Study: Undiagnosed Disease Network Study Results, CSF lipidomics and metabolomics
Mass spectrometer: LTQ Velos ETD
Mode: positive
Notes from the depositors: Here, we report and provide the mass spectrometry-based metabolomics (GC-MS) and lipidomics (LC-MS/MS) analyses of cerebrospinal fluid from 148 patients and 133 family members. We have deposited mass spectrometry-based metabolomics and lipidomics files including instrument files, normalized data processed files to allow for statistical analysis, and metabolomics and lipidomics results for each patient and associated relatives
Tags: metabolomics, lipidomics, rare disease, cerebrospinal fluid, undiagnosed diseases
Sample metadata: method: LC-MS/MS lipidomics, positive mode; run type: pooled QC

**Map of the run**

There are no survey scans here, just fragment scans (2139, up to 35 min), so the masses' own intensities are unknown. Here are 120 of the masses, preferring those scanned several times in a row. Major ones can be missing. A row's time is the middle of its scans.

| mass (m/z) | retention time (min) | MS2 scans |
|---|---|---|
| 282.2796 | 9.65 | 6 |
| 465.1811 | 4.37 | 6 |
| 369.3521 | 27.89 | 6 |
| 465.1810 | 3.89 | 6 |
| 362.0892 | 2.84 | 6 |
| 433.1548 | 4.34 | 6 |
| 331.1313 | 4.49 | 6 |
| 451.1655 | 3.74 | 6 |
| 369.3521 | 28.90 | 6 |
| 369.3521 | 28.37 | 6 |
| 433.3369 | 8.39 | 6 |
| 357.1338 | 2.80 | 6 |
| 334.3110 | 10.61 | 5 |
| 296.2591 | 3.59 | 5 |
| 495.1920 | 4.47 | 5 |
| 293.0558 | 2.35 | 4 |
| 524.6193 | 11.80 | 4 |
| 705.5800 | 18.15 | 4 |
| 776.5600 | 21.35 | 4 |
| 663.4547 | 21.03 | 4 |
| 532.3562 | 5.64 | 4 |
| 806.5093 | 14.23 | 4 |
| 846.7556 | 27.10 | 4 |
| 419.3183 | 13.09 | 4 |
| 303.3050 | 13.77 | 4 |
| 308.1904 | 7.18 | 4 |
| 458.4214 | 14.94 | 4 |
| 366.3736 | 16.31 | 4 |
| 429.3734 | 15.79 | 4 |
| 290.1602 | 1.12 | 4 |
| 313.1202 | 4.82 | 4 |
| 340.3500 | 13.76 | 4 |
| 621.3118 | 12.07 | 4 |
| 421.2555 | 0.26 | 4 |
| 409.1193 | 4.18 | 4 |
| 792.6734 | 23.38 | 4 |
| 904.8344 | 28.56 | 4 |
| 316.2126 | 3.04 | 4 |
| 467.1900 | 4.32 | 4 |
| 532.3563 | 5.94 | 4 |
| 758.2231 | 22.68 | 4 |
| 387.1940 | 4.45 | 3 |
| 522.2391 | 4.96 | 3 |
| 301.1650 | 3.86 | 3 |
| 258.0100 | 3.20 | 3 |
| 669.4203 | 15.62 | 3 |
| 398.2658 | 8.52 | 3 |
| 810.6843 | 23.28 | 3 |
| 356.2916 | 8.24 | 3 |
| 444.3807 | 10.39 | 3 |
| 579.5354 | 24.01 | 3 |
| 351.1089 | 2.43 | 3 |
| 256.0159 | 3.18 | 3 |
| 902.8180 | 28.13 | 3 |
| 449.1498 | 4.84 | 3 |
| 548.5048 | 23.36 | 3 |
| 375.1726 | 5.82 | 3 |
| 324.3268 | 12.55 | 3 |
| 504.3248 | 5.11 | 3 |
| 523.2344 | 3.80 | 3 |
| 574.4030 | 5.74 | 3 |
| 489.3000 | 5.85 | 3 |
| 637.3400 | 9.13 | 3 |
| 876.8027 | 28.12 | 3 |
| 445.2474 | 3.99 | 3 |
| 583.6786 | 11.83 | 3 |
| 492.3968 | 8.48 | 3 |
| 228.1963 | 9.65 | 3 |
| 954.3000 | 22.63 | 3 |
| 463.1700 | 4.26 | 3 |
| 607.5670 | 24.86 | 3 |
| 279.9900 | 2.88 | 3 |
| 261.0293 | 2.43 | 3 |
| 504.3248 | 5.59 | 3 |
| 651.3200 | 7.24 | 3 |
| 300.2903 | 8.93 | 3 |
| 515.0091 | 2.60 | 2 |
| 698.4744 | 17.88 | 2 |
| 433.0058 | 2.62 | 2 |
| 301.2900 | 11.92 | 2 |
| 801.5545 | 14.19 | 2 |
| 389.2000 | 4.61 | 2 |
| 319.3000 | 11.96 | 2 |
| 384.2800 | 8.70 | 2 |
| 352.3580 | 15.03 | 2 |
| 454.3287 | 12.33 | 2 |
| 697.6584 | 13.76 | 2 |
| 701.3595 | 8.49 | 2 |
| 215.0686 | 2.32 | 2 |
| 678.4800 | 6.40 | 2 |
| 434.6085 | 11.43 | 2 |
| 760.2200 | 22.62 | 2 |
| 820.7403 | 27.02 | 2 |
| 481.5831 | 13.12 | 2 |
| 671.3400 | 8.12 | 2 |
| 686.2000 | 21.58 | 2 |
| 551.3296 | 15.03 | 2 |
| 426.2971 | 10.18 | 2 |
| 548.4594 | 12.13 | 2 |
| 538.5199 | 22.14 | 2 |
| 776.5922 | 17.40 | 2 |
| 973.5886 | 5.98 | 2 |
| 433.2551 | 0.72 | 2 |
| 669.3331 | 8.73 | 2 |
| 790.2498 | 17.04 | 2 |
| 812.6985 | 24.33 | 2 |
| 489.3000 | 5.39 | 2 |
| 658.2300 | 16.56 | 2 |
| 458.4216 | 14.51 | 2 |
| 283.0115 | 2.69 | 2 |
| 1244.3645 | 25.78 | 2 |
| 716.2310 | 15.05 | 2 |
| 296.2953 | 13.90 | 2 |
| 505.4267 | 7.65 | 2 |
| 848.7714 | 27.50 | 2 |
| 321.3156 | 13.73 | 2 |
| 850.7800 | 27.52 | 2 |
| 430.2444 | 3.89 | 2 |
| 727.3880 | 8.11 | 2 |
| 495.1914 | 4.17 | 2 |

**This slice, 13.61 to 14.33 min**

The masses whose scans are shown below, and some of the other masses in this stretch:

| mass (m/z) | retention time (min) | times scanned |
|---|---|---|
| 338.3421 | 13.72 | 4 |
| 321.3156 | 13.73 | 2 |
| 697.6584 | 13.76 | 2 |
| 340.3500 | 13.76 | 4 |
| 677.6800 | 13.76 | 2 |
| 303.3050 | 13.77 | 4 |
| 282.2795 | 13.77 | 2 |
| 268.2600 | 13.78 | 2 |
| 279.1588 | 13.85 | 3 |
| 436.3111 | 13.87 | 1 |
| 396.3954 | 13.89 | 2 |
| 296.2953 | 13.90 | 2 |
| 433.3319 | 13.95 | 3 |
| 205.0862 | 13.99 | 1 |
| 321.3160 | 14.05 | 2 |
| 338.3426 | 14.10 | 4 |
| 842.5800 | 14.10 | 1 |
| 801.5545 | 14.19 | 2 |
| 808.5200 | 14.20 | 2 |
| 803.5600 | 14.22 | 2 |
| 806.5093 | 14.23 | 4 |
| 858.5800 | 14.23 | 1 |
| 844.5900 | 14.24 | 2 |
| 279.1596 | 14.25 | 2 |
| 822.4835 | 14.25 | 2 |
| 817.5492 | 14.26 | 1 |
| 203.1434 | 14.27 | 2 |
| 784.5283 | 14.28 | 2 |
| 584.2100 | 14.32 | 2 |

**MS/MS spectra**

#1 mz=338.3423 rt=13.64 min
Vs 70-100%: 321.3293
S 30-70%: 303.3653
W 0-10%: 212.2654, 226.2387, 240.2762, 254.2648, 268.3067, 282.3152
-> Tentative composition C22H44NO+. A better scan would help confirm this. Some main peaks are unassigned, so the spectrum may be mixed.

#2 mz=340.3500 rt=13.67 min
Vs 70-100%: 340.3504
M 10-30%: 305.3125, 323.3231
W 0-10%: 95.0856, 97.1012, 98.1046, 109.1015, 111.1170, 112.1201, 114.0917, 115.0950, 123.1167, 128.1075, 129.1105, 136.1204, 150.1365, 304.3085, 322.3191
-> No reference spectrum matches. No confident formula. Losses from the precursor: NH3 to 323.3231, H2O + NH3 to 305.3125. Small ions: 128.1075 C7H14NO+, 123.1167 C9H15+, 114.0917 C6H12NO+, 111.1170 C8H15+, 109.1015 C8H13+, 97.1012 C7H13+, 95.0856 C7H11+.

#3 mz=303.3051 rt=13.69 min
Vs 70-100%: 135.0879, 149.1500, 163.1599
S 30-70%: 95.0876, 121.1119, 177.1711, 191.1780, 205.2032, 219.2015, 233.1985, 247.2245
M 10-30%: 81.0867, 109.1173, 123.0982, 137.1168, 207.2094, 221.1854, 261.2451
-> The ion is C22H39+. A better scan would help confirm this. Some main peaks are unassigned, so the spectrum may be mixed.

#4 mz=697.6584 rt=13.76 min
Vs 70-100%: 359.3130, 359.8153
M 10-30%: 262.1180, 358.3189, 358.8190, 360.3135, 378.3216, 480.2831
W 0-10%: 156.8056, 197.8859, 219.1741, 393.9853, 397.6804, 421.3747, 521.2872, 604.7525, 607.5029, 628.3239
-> The ion is C44H86N2NaO2+. Another ion of the same compound would help confirm this.

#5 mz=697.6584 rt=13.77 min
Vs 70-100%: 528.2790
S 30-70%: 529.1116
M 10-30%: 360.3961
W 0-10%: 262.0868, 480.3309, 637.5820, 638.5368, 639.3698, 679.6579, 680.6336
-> The ion is C44H86N2NaO2+. Another ion of the same compound would help confirm this. Some main peaks are unassigned, so the spectrum may be mixed.

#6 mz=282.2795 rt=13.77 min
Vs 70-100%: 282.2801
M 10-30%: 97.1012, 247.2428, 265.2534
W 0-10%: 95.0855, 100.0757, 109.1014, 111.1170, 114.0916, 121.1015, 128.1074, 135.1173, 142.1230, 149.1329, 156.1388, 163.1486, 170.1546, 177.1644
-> Tentatively the lipid FA 18:1 amide (C18H35NO, [M+H]+).
Peak assignments: 95.0855 C7H11+ | 97.1012 C7H13+ | 100.0757 C5H10NO+ | 109.1014 C8H13+ | 111.1170 C8H15+ | 114.0916 C6H12NO+ | 121.1015 C9H13+ | 128.1074 C7H14NO+ | 135.1173 C10H15+ | 142.1230 C8H16NO+ | 149.1329 C11H17+ | 156.1388 C9H18NO+ | 170.1546 C10H20NO+ | 247.2428 C18H31+ (H2O + NH3 lost) | 265.2534 C18H33O+ (NH3 lost) | 282.2801 C18H36NO+ precursor

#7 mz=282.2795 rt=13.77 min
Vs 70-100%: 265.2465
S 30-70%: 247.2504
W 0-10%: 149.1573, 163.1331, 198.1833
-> Tentative composition C18H36NO+. Some main peaks are unassigned, so the spectrum may be mixed.

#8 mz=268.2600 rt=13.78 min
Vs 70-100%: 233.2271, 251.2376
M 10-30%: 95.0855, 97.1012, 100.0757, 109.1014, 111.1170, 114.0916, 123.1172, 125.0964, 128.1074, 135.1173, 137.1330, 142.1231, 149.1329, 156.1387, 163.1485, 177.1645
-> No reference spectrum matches. No confident formula.

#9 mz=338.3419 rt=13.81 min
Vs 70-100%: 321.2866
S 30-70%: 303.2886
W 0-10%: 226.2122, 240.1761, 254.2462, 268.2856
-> The ion is C22H44NO+. A better scan would help confirm this. Some main peaks are unassigned, so the spectrum may be mixed.

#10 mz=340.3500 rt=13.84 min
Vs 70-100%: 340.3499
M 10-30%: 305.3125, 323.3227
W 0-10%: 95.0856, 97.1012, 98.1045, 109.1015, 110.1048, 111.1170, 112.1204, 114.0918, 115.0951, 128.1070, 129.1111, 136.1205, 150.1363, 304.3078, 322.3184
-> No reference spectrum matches. No confident formula. Losses from the precursor: H2O + NH3 to 305.3125. Small ions: 128.1070 C7H14NO+, 114.0918 C6H12NO+, 111.1170 C8H15+, 109.1015 C8H13+, 97.1012 C7H13+, 95.0856 C7H11+.

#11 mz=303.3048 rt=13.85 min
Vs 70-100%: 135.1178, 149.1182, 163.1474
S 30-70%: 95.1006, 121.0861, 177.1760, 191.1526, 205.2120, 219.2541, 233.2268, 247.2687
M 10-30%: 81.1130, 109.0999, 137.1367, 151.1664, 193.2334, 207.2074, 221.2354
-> Tentative composition C22H39+. Possibly formed in the source.

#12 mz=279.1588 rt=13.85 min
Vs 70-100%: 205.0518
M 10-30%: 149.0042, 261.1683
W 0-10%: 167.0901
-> The ion is C16H23O4+. A better scan would help confirm this. Some main peaks are unassigned, so the spectrum may be mixed.

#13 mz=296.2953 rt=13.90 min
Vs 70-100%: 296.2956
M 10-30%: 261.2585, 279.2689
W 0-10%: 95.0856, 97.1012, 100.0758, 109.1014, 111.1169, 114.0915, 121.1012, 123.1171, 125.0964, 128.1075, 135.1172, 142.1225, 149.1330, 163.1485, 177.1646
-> Likely formula C19H37NO ([M+H]+, ion C19H38NO+). Class: Fatty Acyls.
Peak assignments: 95.0856 C7H11+ | 97.1012 C7H13+ | 100.0758 C5H10NO+ | 109.1014 C8H13+ | 111.1169 C8H15+ | 114.0915 C6H12NO+ | 121.1012 C9H13+ | 123.1171 C9H15+ | 125.0964 C8H13O+ | 128.1075 C7H14NO+ | 135.1172 C10H15+ | 142.1225 C8H16NO+ | 149.1330 C11H17+ | 261.2585 C19H33+ (H2O + NH3 lost) | 279.2689 C19H35O+ (NH3 lost) | 296.2956 C19H38NO+ precursor

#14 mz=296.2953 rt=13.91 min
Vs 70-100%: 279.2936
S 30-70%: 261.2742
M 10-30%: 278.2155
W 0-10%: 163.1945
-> Likely formula C19H37NO ([M+H]+, ion C19H38NO+). A better scan would help confirm this.

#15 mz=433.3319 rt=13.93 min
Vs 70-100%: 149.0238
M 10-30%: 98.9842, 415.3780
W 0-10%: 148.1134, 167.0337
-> Likely formula C27H44O4 ([M+H]+, ion C27H45O4+). Class: Benzene and substituted derivatives.
Peak assignments: 149.0238 C8H5O3+ | 167.0337 C8H7O4+
Candidates for C27H44O4 [M+H]+, with the chance of each: 2-O-decyl 1-O-nonyl benzene-1,2-dicarboxylate, CCCCCCCCCCOC(=O)c1ccccc1C(=O)OCCCCCCCCC, p=10% | something else, p=90%

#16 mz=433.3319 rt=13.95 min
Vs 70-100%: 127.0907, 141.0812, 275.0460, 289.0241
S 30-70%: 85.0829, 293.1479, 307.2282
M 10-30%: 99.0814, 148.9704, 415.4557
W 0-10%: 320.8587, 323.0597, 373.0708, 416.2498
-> Tentative composition C27H45O4+. A better scan would help confirm this. Some main peaks are unassigned, so the spectrum may be mixed.

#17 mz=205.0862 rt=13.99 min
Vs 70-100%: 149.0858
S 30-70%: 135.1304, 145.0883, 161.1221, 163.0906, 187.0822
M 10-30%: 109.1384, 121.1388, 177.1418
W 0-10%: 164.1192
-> Tentative composition C12H13O3+. A better scan would help confirm this. Some main peaks are unassigned, so the spectrum may be mixed.

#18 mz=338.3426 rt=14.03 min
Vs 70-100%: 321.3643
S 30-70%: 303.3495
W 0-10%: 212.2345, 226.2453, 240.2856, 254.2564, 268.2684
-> The ion is C22H44NO+. A better scan would help confirm this. Some main peaks are unassigned, so the spectrum may be mixed.

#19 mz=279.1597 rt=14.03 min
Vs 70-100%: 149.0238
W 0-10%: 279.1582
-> Likely formula C16H22O4 ([M+H]+, ion C16H23O4+). Class: Benzene and substituted derivatives.
Peak assignments: 149.0238 C8H5O3+ | 279.1582 C16H23O4+ precursor
Candidates for C16H22O4 [M+H]+, with the chance of each: Dibutyl phthalate, CCCCOC(=O)c1ccccc1C(=O)OCCCC, p=27% | Diisobutyl phthalate, CC(C)COC(=O)c1ccccc1C(=O)OCC(C)C, p=7% | Octyl hydrogen phthalate, CCCCCCCCOC(=O)c1ccccc1C(=O)O, p=6% | something else, p=60%

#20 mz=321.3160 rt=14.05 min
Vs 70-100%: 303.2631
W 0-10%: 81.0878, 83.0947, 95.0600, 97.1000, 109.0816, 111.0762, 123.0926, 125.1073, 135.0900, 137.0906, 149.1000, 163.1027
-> The ion is C22H41O+. A better scan would help confirm this. Some main peaks are unassigned, so the spectrum may be mixed.

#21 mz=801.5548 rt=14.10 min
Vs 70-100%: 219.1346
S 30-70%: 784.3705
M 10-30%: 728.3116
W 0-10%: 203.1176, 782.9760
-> [M+NH4]+ of C48H69N3O6; best candidate, uncertain: Irganox 3114, CC(C)(C)c1cc(Cn2c(=O)n(Cc3cc(C(C)(C)C)c(O)c(C(C)(C)C)c3)c(=O)n(Cc3cc(C(C)(C)C)c(O)c(C(C)(C)C)c3)c2=O)cc(C(C)(C)C)c1O. Class: Benzene and substituted derivatives. A better scan would help confirm this.
Peak assignments: 203.1176 C12H15N2O+ | 219.1346 C9H19N2O4+
Candidates for C48H69N3O6 [M+NH4]+, with the chance of each: Irganox 3114, CC(C)(C)c1cc(Cn2c(=O)n(Cc3cc(C(C)(C)C)c(O)c(C(C)(C)C)c3)c(=O)n(Cc3cc(C(C)(C)C)c(O)c(C(C)(C)C)c3)c2=O)cc(C(C)(C)C)c1O, p=62% | something else, p=38%

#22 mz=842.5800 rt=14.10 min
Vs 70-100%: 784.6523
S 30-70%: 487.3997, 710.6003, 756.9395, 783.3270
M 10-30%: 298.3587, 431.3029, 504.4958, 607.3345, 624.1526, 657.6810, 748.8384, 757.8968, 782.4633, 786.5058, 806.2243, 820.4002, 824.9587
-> Tentative composition C50H76N5O6+. Another ion of the same compound would help confirm this.

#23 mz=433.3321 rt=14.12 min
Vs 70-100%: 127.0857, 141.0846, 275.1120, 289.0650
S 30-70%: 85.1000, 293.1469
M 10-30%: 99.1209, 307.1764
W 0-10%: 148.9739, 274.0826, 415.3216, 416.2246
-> Tentative composition C27H45O4+. A better scan would help confirm this. Some main peaks are unassigned, so the spectrum may be mixed.

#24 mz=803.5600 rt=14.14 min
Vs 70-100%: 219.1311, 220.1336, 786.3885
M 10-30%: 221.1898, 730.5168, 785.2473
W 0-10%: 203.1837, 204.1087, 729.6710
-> Tentative composition C48H73N4O6+. The selected precursor is its M+2 isotope peak.

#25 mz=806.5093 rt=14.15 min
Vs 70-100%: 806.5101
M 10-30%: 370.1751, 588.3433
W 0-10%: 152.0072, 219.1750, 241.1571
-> Elutes with scan 21, and together they fit one molecule, C48H69N3O6, as [M+NH4]+ there and [M+Na]+ here. Going by this scan only: Tentatively CC(C)Cc1cc(Cn2c(=O)n(Cc3cc(CC(C)C)c(O)c(C(C)(C)C)c3)c(=O)n(Cc3cc(CC(C)C)c(O)c(C(C)(C)C)c3)c2=O)cc(C(C)(C)C)c1O or a related isomer (C48H69N3O6, [M+Na]+). Class: Benzene and substituted derivatives.
Peak assignments: 152.0072 C3H3N3NaO3+ | 219.1750 C15H23O+ | 241.1571 C15H22NaO+ | 370.1751 C18H25N3NaO4+ | 806.5101 C48H69N3NaO6+ precursor

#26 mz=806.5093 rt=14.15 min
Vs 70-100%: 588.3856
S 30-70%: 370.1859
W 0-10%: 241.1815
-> Comes out with scan 21, and together they fit one molecule, C48H69N3O6, as [M+NH4]+ there and [M+Na]+ here. That would make the ion C48H69N3NaO6+.
Peak assignments: 588.3856 C41H50NO2+

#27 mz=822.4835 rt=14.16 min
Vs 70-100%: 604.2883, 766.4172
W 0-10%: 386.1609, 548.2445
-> Comes out with scan 21, and the two masses fit one molecule, C48H69N3O6, as [M+NH4]+ there and [M+K]+ here. That would make the ion C48H69KN3O6+.

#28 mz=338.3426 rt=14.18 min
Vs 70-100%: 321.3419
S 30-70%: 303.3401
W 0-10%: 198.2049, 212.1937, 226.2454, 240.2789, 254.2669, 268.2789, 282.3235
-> The ion is C22H44NO+. A better scan would help confirm this.

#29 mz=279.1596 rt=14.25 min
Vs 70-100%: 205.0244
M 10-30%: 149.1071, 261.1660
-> The ion is C16H23O4+. A better scan would help confirm this. Some main peaks are unassigned, so the spectrum may be mixed.

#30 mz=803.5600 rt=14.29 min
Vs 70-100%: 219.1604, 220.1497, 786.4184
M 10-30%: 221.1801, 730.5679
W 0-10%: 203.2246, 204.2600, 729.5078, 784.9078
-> Tentative composition C48H73N4O6+. The selected precursor is its M+2 isotope peak.

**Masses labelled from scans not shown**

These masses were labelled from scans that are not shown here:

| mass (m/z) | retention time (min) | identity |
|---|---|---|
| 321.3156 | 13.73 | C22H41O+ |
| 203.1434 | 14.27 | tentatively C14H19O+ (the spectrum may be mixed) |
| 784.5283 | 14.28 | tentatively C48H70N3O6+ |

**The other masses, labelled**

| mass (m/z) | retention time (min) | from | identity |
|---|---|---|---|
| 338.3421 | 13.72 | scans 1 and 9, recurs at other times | tentatively C22H44NO+ (the spectrum may be mixed) (perhaps background, or a peak's tail) |
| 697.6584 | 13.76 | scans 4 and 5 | probably C44H86N2NaO2+ |
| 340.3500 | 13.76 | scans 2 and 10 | not assigned |
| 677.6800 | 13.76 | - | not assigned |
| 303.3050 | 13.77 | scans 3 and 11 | probably C22H39+ (the spectrum may be mixed) |
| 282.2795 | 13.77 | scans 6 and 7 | tentatively FA 18:1 amide, C18H35NO [M+H]+, usually a lab contaminant |
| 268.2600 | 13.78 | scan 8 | not assigned |
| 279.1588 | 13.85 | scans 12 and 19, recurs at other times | probably C16H22O4 [M+H]+ (perhaps background, or a peak's tail) |
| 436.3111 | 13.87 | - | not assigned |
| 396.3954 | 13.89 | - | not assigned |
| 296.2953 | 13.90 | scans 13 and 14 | probably C19H37NO [M+H]+ |
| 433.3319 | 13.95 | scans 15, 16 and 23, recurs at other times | probably C27H44O4 [M+H]+ (perhaps background, or a peak's tail) |
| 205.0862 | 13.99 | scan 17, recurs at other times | tentatively C12H13O3+ (the spectrum may be mixed) (perhaps background, or a peak's tail) |
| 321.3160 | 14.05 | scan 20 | probably C22H41O+ (the spectrum may be mixed) |
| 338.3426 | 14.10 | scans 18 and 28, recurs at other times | probably C22H44NO+ (the spectrum may be mixed) (perhaps background, or a peak's tail) |
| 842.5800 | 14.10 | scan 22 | tentatively C50H76N5O6+ |
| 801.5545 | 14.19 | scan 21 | tentatively Irganox 3114, C48H69N3O6 [M+NH4]+, usually a lab contaminant |
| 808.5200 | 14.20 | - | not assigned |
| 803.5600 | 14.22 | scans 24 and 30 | perhaps an isotope peak of C48H73N4O6+ |
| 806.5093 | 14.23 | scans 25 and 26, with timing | tentatively CC(C)Cc1cc(Cn2c(=O)n(Cc3cc(CC(C)C)c(O)c(C(C)(C)C)c3)c(=O)n(Cc3cc(CC(C)C)c(O)c(C(C)(C)C)c3)c2=O)cc(C(C)(C)C)c1O or an isomer, C48H69N3O6 [M+Na]+, usually a lab contaminant, though it may just be [M+Na]+ of the molecule that gives 801.5545 (tentatively Irganox 3114), usually a lab contaminant |
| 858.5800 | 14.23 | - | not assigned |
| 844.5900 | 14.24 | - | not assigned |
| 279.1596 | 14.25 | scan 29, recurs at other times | probably C16H23O4+ (the spectrum may be mixed) (perhaps background, or a peak's tail) |
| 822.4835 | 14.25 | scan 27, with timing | probably [M+K]+ of the molecule that gives 801.5545 (tentatively Irganox 3114), usually a lab contaminant |
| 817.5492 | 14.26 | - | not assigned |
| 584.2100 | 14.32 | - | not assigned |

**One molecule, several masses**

- At 14.19 min, 2 masses probably come from one molecule, tentatively Irganox 3114 (C48H69N3O6), usually a lab contaminant: 801.5545 [M+NH4]+ and 822.4835 [M+K]+.